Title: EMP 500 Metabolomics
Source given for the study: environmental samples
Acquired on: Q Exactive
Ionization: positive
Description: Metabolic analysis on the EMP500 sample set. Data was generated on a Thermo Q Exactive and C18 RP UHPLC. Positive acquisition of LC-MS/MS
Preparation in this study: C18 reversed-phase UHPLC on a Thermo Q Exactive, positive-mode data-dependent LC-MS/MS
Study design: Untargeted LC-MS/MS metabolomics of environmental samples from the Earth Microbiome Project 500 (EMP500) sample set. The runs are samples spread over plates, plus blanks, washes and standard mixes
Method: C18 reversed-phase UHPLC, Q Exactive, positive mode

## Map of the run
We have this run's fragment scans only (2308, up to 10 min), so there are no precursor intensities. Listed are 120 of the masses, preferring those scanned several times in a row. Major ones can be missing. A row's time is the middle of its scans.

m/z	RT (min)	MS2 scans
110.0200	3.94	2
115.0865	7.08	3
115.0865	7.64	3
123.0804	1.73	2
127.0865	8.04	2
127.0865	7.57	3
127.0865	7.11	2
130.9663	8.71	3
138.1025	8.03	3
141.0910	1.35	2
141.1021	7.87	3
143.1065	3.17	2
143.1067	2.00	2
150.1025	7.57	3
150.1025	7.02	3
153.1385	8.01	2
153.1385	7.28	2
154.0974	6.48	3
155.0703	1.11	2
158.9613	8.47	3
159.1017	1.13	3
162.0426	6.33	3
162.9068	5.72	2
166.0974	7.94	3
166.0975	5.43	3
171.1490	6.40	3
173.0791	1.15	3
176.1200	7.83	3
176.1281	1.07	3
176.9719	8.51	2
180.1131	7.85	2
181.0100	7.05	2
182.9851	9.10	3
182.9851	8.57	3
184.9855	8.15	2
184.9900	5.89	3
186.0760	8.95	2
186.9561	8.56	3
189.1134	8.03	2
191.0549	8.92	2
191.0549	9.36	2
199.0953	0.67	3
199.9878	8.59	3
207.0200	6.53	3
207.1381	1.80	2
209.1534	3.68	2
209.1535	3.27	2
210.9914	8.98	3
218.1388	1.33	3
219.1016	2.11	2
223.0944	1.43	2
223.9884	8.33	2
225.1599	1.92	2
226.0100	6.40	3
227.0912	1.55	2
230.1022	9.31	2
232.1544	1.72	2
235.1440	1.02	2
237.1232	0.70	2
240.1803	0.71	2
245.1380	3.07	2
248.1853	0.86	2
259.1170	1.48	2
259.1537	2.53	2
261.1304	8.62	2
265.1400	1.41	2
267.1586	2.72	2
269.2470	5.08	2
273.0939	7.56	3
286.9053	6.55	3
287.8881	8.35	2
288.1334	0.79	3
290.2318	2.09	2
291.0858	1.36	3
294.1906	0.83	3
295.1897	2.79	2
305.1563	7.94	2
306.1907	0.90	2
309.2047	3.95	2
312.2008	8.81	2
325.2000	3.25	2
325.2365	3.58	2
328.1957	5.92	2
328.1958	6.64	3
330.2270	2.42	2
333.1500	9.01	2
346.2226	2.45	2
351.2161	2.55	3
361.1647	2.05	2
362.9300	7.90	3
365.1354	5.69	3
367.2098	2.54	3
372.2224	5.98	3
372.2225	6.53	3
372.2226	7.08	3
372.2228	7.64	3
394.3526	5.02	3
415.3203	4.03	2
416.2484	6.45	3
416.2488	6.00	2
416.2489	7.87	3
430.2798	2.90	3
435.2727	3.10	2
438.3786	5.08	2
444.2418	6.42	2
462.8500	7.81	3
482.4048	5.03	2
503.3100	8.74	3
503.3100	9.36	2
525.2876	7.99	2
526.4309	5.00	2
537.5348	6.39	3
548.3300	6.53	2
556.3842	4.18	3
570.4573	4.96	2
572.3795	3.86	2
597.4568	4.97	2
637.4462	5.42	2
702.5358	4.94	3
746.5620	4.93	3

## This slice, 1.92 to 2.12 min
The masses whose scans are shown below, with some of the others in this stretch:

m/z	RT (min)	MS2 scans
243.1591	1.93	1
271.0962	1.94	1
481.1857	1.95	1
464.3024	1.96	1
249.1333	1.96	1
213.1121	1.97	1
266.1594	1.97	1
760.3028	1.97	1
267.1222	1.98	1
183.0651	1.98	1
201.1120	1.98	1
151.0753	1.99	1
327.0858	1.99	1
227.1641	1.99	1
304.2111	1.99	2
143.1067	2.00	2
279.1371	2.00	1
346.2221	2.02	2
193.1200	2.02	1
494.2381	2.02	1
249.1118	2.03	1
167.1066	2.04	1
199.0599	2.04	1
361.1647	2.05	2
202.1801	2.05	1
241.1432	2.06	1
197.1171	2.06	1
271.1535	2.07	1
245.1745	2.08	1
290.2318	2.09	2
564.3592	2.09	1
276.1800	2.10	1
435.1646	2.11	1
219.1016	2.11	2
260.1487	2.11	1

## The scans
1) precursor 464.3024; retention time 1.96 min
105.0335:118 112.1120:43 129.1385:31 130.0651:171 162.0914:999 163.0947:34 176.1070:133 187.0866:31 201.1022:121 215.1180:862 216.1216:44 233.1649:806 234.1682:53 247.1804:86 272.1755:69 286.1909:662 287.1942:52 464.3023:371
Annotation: C27H38N5O2+; most likely C27H37N5O2 as [M+H]+. No structure assigned. Estimated probability 0.99.
Peaks: m/z 464.3023 precursor; m/z 286.1909 C17H24N3O+; m/z 272.1755 C16H22N3O+; m/z 247.1804 C15H23N2O+; m/z 233.1649 C14H21N2O+; m/z 215.1180 C13H15N2O+; m/z 201.1022 C12H13N2O+; m/z 176.1070 C11H14NO+; m/z 162.0914 C10H12NO+; m/z 130.0651 C9H8N+; m/z 112.1120 C7H14N+; m/z 105.0335 C7H5O+

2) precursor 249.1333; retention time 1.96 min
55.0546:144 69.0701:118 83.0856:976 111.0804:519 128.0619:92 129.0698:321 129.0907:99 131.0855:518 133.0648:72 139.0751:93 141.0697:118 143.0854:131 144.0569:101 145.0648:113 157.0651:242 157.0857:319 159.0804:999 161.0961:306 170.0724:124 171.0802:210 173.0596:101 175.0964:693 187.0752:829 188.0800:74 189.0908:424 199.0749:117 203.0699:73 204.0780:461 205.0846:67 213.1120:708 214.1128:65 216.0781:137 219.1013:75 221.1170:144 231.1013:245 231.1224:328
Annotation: Tentatively the lipid MG 8:1;O2 (C11H20O6, [M+H]+). Estimated probability 0.77.
Peaks: m/z 231.1224 C11H19O5+; m/z 213.1120 C11H17O4+; m/z 175.0964 C8H15O4+; m/z 159.0804 C11H11O+; m/z 157.0857 C8H13O3+; m/z 145.0648 C10H9O+; m/z 144.0569 C10H8O+•; m/z 139.0751 C8H11O2+; m/z 133.0648 C9H9O+; m/z 131.0855 C10H11+; m/z 129.0907 C7H13O2+; m/z 129.0698 C10H9+; m/z 111.0804 C7H11O+; m/z 83.0856 C6H11+; m/z 69.0701 C5H9+; m/z 55.0546 C4H7+

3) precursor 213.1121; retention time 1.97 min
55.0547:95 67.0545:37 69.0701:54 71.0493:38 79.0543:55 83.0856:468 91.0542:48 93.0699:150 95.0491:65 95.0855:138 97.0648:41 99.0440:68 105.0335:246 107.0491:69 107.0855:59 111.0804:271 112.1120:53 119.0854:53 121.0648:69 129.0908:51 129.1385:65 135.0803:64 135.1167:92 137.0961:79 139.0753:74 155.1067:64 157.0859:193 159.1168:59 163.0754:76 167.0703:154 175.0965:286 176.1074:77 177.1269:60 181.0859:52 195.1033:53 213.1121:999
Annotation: Elutes with scan 2, and together they fit one molecule, C11H20O6, as [M+H]+ there and [M+H-2H2O]+ here. That would make the ion C11H17O4+.
Peaks: m/z 213.1121 precursor; m/z 181.0859 C10H13O3+; m/z 175.0965 C8H15O4+; m/z 167.0703 C9H11O3+; m/z 163.0754 C10H11O2+; m/z 157.0859 C8H13O3+; m/z 155.1067 C9H15O2+; m/z 139.0753 C8H11O2+; m/z 137.0961 C9H13O+; m/z 135.1167 C10H15+; m/z 135.0803 C9H11O+; m/z 129.0908 C7H13O2+; m/z 121.0648 C8H9O+; m/z 119.0854 C9H11+; m/z 111.0804 C7H11O+; m/z 107.0855 C8H11+; m/z 107.0491 C7H7O+; m/z 105.0335 C7H5O+; m/z 99.0440 C5H7O2+; m/z 97.0648 C6H9O+; m/z 95.0855 C7H11+; m/z 95.0491 C6H7O+; m/z 93.0699 C7H9+; m/z 91.0542 C7H7+; m/z 83.0856 C6H11+; m/z 79.0543 C6H7+; m/z 71.0493 C4H7O+; m/z 69.0701 C5H9+; m/z 67.0545 C5H7+; m/z 55.0547 C4H7+

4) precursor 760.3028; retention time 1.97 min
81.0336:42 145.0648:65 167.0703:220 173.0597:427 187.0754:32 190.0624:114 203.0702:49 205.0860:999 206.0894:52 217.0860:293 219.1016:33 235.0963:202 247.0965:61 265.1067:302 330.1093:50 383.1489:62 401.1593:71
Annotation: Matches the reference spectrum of Eleutheroside E. Formula C34H46O18, ion [M+NH4]+, structure COc1cc(C2OCC3C(c4cc(OC)c(OC5OC(CO)C(O)C(O)C5O)c(OC)c4)OCC23)cc(OC)c1OC1OC(CO)C(O)C(O)C1O. A positional isomer or stereoisomer could give the same spectrum. Compound class: Lignan glycosides.
Peaks: m/z 401.1593 C22H25O7+; m/z 383.1489 C22H23O6+; m/z 265.1067 C14H17O5+; m/z 247.0965 C14H15O4+; m/z 235.0963 C13H15O4+; m/z 219.1016 C13H15O3+; m/z 217.0860 C13H13O3+; m/z 205.0860 C12H13O3+; m/z 203.0702 C12H11O3+; m/z 190.0624 C11H10O3+•; m/z 187.0754 C12H11O2+; m/z 173.0597 C11H9O2+; m/z 167.0703 C9H11O3+; m/z 145.0648 C10H9O+; m/z 81.0336 C5H5O+

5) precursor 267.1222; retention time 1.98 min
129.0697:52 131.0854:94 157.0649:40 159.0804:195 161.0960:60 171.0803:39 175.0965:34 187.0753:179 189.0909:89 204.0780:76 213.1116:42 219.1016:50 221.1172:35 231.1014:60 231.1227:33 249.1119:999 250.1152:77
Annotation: C14H19O5+; most likely C14H18O5 as [M+H]+. No structure assigned. Estimated probability 0.93.
Peaks: m/z 249.1119 C14H17O4+; m/z 231.1014 C14H15O3+; m/z 219.1016 C13H15O3+; m/z 213.1116 C11H17O4+; m/z 189.0909 C12H13O2+; m/z 187.0753 C12H11O2+; m/z 161.0960 C11H13O+; m/z 159.0804 C11H11O+; m/z 131.0854 C10H11+; m/z 129.0697 C10H9+

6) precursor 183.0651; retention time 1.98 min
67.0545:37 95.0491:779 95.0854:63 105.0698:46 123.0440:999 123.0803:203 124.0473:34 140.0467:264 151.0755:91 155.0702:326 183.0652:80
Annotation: C9H11O4+; most likely C9H10O4 as [M+H]+. No structure assigned. Estimated probability 0.96.
Peaks: m/z 183.0652 precursor; m/z 155.0702 C8H11O3+; m/z 140.0467 C7H8O3+•; m/z 123.0440 C7H7O2+; m/z 105.0698 C8H9+; m/z 95.0854 C7H11+; m/z 95.0491 C6H7O+
Candidates for C9H10O4 [M+H]+, with the chance of each: 0.29 Syringaldehyde, COc1cc(C=O)cc(OC)c1O; 0.03 5-hydroxy-2,4-dimethoxybenzaldehyde, COc1cc(OC)c(C=O)cc1O; 0.03 4-hydroxy-2,5-dimethoxybenzaldehyde, COc1cc(C=O)c(OC)cc1O; 0.65 not listed

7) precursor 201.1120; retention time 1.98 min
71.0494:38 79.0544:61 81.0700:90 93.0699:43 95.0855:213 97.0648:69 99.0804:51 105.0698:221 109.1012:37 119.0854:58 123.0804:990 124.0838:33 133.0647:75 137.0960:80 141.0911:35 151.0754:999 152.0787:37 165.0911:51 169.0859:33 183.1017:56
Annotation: C10H17O4+; most likely C10H16O4 as [M+H]+. No structure assigned. Estimated probability 0.91.
Peaks: m/z 183.1017 C10H15O3+; m/z 165.0911 C10H13O2+; m/z 151.0754 C9H11O2+; m/z 137.0960 C9H13O+; m/z 133.0647 C9H9O+; m/z 123.0804 C8H11O+; m/z 119.0854 C9H11+; m/z 105.0698 C8H9+; m/z 99.0804 C6H11O+; m/z 97.0648 C6H9O+; m/z 95.0855 C7H11+; m/z 93.0699 C7H9+; m/z 81.0700 C6H9+; m/z 79.0544 C6H7+
Candidates for C10H16O4 [M+H]+, with the chance of each: 0.13 COC(=O)C1C(CC=O)CC(O)C1C; 0.05 COC(=O)C1CC2CCC1C(O)C2O; 0.04 2-(4-methoxycarbonylcyclohexyl)acetic acid, COC(=O)C1CCC(CC(=O)O)CC1; 0.03 methyl 5-(5-oxooxolan-2-yl)pentanoate, COC(=O)CCCCC1CCC(=O)O1; 0.75 not listed

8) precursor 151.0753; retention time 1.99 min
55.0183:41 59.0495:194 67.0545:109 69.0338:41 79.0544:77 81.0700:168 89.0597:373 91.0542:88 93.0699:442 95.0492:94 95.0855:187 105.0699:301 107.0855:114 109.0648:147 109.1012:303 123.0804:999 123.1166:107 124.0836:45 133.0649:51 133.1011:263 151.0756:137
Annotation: Ion formula C9H11O2+; adduct and structure open. Estimated probability 1.00.
Peaks: m/z 151.0756 precursor; m/z 133.0649 C9H9O+; m/z 123.0804 C8H11O+; m/z 109.0648 C7H9O+; m/z 107.0855 C8H11+; m/z 105.0699 C8H9+; m/z 95.0855 C7H11+; m/z 95.0492 C6H7O+; m/z 93.0699 C7H9+; m/z 91.0542 C7H7+; m/z 81.0700 C6H9+; m/z 79.0544 C6H7+; m/z 69.0338 C4H5O+; m/z 67.0545 C5H7+; m/z 59.0495 C3H7O+; m/z 55.0183 C3H3O+

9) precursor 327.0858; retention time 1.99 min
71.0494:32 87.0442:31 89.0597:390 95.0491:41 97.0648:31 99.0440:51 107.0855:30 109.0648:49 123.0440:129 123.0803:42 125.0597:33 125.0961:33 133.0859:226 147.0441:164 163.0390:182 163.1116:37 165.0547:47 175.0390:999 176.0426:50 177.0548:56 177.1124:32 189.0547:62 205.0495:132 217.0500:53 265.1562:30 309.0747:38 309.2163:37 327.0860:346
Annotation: Ion formula C18H15O6+; adduct and structure open. Estimated probability 1.00.
Peaks: m/z 327.0860 precursor; m/z 217.0500 C12H9O4+; m/z 205.0495 C11H9O4+; m/z 189.0547 C11H9O3+; m/z 177.0548 C10H9O3+; m/z 175.0390 C10H7O3+; m/z 165.0547 C9H9O3+; m/z 163.0390 C9H7O3+; m/z 147.0441 C9H7O2+; m/z 123.0440 C7H7O2+; m/z 109.0648 C7H9O+; m/z 99.0440 C5H7O2+; m/z 95.0491 C6H7O+

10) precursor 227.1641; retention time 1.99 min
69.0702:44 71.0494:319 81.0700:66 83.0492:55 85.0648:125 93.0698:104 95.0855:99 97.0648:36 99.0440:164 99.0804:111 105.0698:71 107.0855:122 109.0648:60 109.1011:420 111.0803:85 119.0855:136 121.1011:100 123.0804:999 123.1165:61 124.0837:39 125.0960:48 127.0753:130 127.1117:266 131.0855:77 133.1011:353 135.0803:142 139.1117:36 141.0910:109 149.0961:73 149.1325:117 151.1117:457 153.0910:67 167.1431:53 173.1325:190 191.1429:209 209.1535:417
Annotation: Ion formula C13H23O3+; adduct and structure open. Estimated probability 1.00.
Peaks: m/z 209.1535 C13H21O2+; m/z 191.1429 C13H19O+; m/z 173.1325 C13H17+; m/z 167.1431 C11H19O+; m/z 153.0910 C9H13O2+; m/z 151.1117 C10H15O+; m/z 149.1325 C11H17+; m/z 149.0961 C10H13O+; m/z 141.0910 C8H13O2+; m/z 133.1011 C10H13+; m/z 131.0855 C10H11+; m/z 127.1117 C8H15O+; m/z 127.0753 C7H11O2+; m/z 125.0960 C8H13O+; m/z 123.1165 C9H15+; m/z 123.0804 C8H11O+; m/z 121.1011 C9H13+; m/z 119.0855 C9H11+; m/z 111.0803 C7H11O+; m/z 109.1011 C8H13+; m/z 109.0648 C7H9O+; m/z 107.0855 C8H11+; m/z 105.0698 C8H9+; m/z 99.0804 C6H11O+; m/z 99.0440 C5H7O2+; m/z 95.0855 C7H11+; m/z 93.0698 C7H9+; m/z 85.0648 C5H9O+; m/z 83.0492 C5H7O+; m/z 81.0700 C6H9+; m/z 71.0494 C4H7O+; m/z 69.0702 C5H9+

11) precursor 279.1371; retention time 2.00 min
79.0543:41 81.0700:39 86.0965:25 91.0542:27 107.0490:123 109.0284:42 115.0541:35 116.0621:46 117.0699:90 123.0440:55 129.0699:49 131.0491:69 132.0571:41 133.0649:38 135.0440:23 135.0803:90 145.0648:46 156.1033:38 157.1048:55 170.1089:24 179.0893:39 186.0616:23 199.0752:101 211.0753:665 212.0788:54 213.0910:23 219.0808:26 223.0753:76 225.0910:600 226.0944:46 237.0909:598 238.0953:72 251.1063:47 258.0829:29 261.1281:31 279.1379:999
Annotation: C19H19O2+; most likely C19H18O2 as [M+H]+. No structure assigned. Estimated probability 0.90.
Peaks: m/z 279.1379 precursor; m/z 261.1281 C19H17O+; m/z 251.1063 C17H15O2+; m/z 237.0909 C16H13O2+; m/z 225.0910 C15H13O2+; m/z 223.0753 C15H11O2+; m/z 211.0753 C14H11O2+; m/z 199.0752 C13H11O2+; m/z 145.0648 C10H9O+; m/z 135.0803 C9H11O+; m/z 133.0649 C9H9O+; m/z 131.0491 C9H7O+; m/z 129.0699 C10H9+; m/z 123.0440 C7H7O2+; m/z 117.0699 C9H9+; m/z 115.0541 C9H7+; m/z 109.0284 C6H5O2+; m/z 107.0490 C7H7O+; m/z 91.0542 C7H7+; m/z 81.0700 C6H9+; m/z 79.0543 C6H7+

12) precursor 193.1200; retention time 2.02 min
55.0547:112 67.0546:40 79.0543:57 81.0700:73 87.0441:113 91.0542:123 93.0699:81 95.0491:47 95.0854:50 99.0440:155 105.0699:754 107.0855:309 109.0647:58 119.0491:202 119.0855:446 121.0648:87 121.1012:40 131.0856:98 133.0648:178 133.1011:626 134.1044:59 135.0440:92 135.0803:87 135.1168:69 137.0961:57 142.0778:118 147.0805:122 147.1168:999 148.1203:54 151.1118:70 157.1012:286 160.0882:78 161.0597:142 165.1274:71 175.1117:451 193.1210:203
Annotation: Ion formula C12H17O2+; adduct and structure open. Estimated probability 0.92.
Peaks: m/z 193.1210 precursor; m/z 175.1117 C12H15O+; m/z 165.1274 C11H17O+; m/z 157.1012 C12H13+; m/z 151.1118 C10H15O+; m/z 147.1168 C11H15+; m/z 147.0805 C10H11O+; m/z 142.0778 C11H10+•; m/z 137.0961 C9H13O+; m/z 135.1168 C10H15+; m/z 135.0803 C9H11O+; m/z 135.0440 C8H7O2+; m/z 133.1011 C10H13+; m/z 133.0648 C9H9O+; m/z 131.0856 C10H11+; m/z 121.0648 C8H9O+; m/z 119.0855 C9H11+; m/z 119.0491 C8H7O+; m/z 109.0647 C7H9O+; m/z 107.0855 C8H11+; m/z 105.0699 C8H9+; m/z 99.0440 C5H7O2+; m/z 95.0854 C7H11+; m/z 95.0491 C6H7O+; m/z 93.0699 C7H9+; m/z 91.0542 C7H7+; m/z 87.0441 C4H7O2+; m/z 81.0700 C6H9+; m/z 79.0543 C6H7+; m/z 67.0546 C5H7+; m/z 55.0547 C4H7+

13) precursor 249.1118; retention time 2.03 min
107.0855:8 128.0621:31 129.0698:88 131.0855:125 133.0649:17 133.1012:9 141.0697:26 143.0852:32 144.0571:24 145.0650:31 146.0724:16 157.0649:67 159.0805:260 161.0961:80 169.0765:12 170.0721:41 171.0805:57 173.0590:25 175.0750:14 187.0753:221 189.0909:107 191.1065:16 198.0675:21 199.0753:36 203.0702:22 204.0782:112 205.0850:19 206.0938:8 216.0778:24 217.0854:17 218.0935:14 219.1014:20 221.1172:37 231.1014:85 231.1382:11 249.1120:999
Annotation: Elutes with scan 5, and the two masses fit one molecule, C14H18O5, as [M+H]+ there and [M+H-H2O]+ here. That would make the ion C14H17O4+.
Peaks: m/z 249.1120 precursor; m/z 231.1014 C14H15O3+; m/z 221.1172 C13H17O3+; m/z 219.1014 C13H15O3+; m/z 217.0854 C13H13O3+; m/z 205.0850 C12H13O3+; m/z 204.0782 C12H12O3+•; m/z 203.0702 C12H11O3+; m/z 199.0753 C13H11O2+; m/z 191.1065 C12H15O2+; m/z 189.0909 C12H13O2+; m/z 187.0753 C12H11O2+; m/z 175.0750 C11H11O2+; m/z 173.0590 C11H9O2+; m/z 171.0805 C12H11O+; m/z 170.0721 C12H10O+•; m/z 161.0961 C11H13O+; m/z 159.0805 C11H11O+; m/z 157.0649 C11H9O+; m/z 145.0650 C10H9O+; m/z 143.0852 C11H11+; m/z 141.0697 C11H9+; m/z 133.0649 C9H9O+; m/z 131.0855 C10H11+; m/z 129.0698 C10H9+; m/z 128.0621 C10H8+•

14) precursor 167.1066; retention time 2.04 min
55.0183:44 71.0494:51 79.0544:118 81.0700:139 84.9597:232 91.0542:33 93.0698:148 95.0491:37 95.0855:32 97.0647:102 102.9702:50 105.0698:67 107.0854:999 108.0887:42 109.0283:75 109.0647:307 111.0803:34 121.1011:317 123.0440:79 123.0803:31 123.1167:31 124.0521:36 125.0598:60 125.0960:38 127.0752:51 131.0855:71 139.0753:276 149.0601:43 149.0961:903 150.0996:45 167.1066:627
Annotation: Ion formula C10H15O2+; adduct and structure open. Possibly formed in the source. Estimated probability 1.00.
Peaks: m/z 167.1066 precursor; m/z 149.0961 C10H13O+; m/z 139.0753 C8H11O2+; m/z 131.0855 C10H11+; m/z 127.0752 C7H11O2+; m/z 125.0598 C7H9O2+; m/z 123.0440 C7H7O2+; m/z 121.1011 C9H13+; m/z 109.0647 C7H9O+; m/z 109.0283 C6H5O2+; m/z 107.0854 C8H11+; m/z 105.0698 C8H9+; m/z 97.0647 C6H9O+; m/z 93.0698 C7H9+; m/z 81.0700 C6H9+; m/z 79.0544 C6H7+; m/z 71.0494 C4H7O+; m/z 55.0183 C3H3O+

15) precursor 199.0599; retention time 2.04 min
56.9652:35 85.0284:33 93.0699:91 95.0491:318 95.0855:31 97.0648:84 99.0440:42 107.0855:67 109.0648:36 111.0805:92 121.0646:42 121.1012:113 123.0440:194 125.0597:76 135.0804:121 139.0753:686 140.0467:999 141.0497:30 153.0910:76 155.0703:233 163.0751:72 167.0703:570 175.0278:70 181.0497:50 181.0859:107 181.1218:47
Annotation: C9H11O5+; most likely C9H10O5 as [M+H]+. No structure assigned. Estimated probability 0.95. Likely class: Benzene and substituted derivatives.
Peaks: m/z 181.0497 C9H9O4+; m/z 155.0703 C8H11O3+; m/z 140.0467 C7H8O3+•; m/z 125.0597 C7H9O2+; m/z 123.0440 C7H7O2+; m/z 121.0646 C8H9O+; m/z 111.0805 C7H11O+; m/z 99.0440 C5H7O2+; m/z 97.0648 C6H9O+; m/z 95.0491 C6H7O+; m/z 93.0699 C7H9+

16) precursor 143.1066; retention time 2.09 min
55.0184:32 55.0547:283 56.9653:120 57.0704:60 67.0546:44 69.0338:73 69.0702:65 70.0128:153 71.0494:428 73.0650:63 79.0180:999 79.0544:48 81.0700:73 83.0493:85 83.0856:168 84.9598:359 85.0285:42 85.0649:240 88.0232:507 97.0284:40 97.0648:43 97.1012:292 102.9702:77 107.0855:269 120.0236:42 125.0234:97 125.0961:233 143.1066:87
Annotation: C8H15O2+; most likely C8H14O2 as [M+H]+. No structure assigned.

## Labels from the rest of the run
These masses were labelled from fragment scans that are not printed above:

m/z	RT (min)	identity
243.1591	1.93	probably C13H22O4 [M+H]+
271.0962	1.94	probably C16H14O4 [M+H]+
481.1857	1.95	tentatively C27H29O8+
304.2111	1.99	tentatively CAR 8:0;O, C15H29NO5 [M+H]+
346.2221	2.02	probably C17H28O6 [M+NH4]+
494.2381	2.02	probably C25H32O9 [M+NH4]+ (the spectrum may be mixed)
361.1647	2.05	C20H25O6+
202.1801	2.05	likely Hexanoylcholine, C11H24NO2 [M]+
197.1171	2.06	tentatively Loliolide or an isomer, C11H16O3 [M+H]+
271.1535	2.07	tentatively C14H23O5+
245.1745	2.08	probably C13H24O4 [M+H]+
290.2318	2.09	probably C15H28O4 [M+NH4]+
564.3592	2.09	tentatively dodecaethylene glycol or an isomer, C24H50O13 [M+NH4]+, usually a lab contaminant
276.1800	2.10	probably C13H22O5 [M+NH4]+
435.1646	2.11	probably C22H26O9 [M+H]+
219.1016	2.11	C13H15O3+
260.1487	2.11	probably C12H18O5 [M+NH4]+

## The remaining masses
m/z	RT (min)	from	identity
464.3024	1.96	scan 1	probably C27H37N5O2 [M+H]+
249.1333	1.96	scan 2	tentatively MG 8:1;O2, C11H20O6 [M+H]+
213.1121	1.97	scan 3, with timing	probably [M+H-2H2O]+ of the molecule that gives 249.1333 (tentatively MG 8:1;O2)
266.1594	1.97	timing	probably [M+NH4]+ of the molecule that gives 249.1333 (tentatively MG 8:1;O2)
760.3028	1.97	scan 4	putatively Eleutheroside E or an isomer, C34H46O18 [M+NH4]+
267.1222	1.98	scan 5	probably C14H18O5 [M+H]+
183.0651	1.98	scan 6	probably C9H10O4 [M+H]+
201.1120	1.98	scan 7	probably C10H16O4 [M+H]+
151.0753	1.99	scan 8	C9H11O2+
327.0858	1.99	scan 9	C18H15O6+
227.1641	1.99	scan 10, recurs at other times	C13H23O3+ (perhaps background, or a peak's tail)
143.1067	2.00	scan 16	probably C8H14O2 [M+H]+
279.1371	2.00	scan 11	probably C19H18O2 [M+H]+
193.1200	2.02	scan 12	C12H17O2+
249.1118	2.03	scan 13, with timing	probably [M+H-H2O]+ of the molecule that gives 267.1222 (C14H18O5)
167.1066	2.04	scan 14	C10H15O2+
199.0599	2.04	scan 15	probably C9H10O5 [M+H]+
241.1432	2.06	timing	probably [M+H-H2O]+ of the molecule that gives 276.1800 (C13H22O5)

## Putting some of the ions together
- At 1.96 min, 3 masses probably come from one molecule, tentatively MG 8:1;O2 (C11H20O6): 249.1333 [M+H]+, 266.1594 [M+NH4]+ and 213.1121 [M+H-2H2O]+.
- At 1.98 min, 2 masses probably come from one molecule, C14H18O5: 267.1222 [M+H]+ and 249.1118 [M+H-H2O]+.
- At 2.10 min, 2 masses probably come from one molecule, C13H22O5: 276.1800 [M+NH4]+ and 241.1432 [M+H-H2O]+.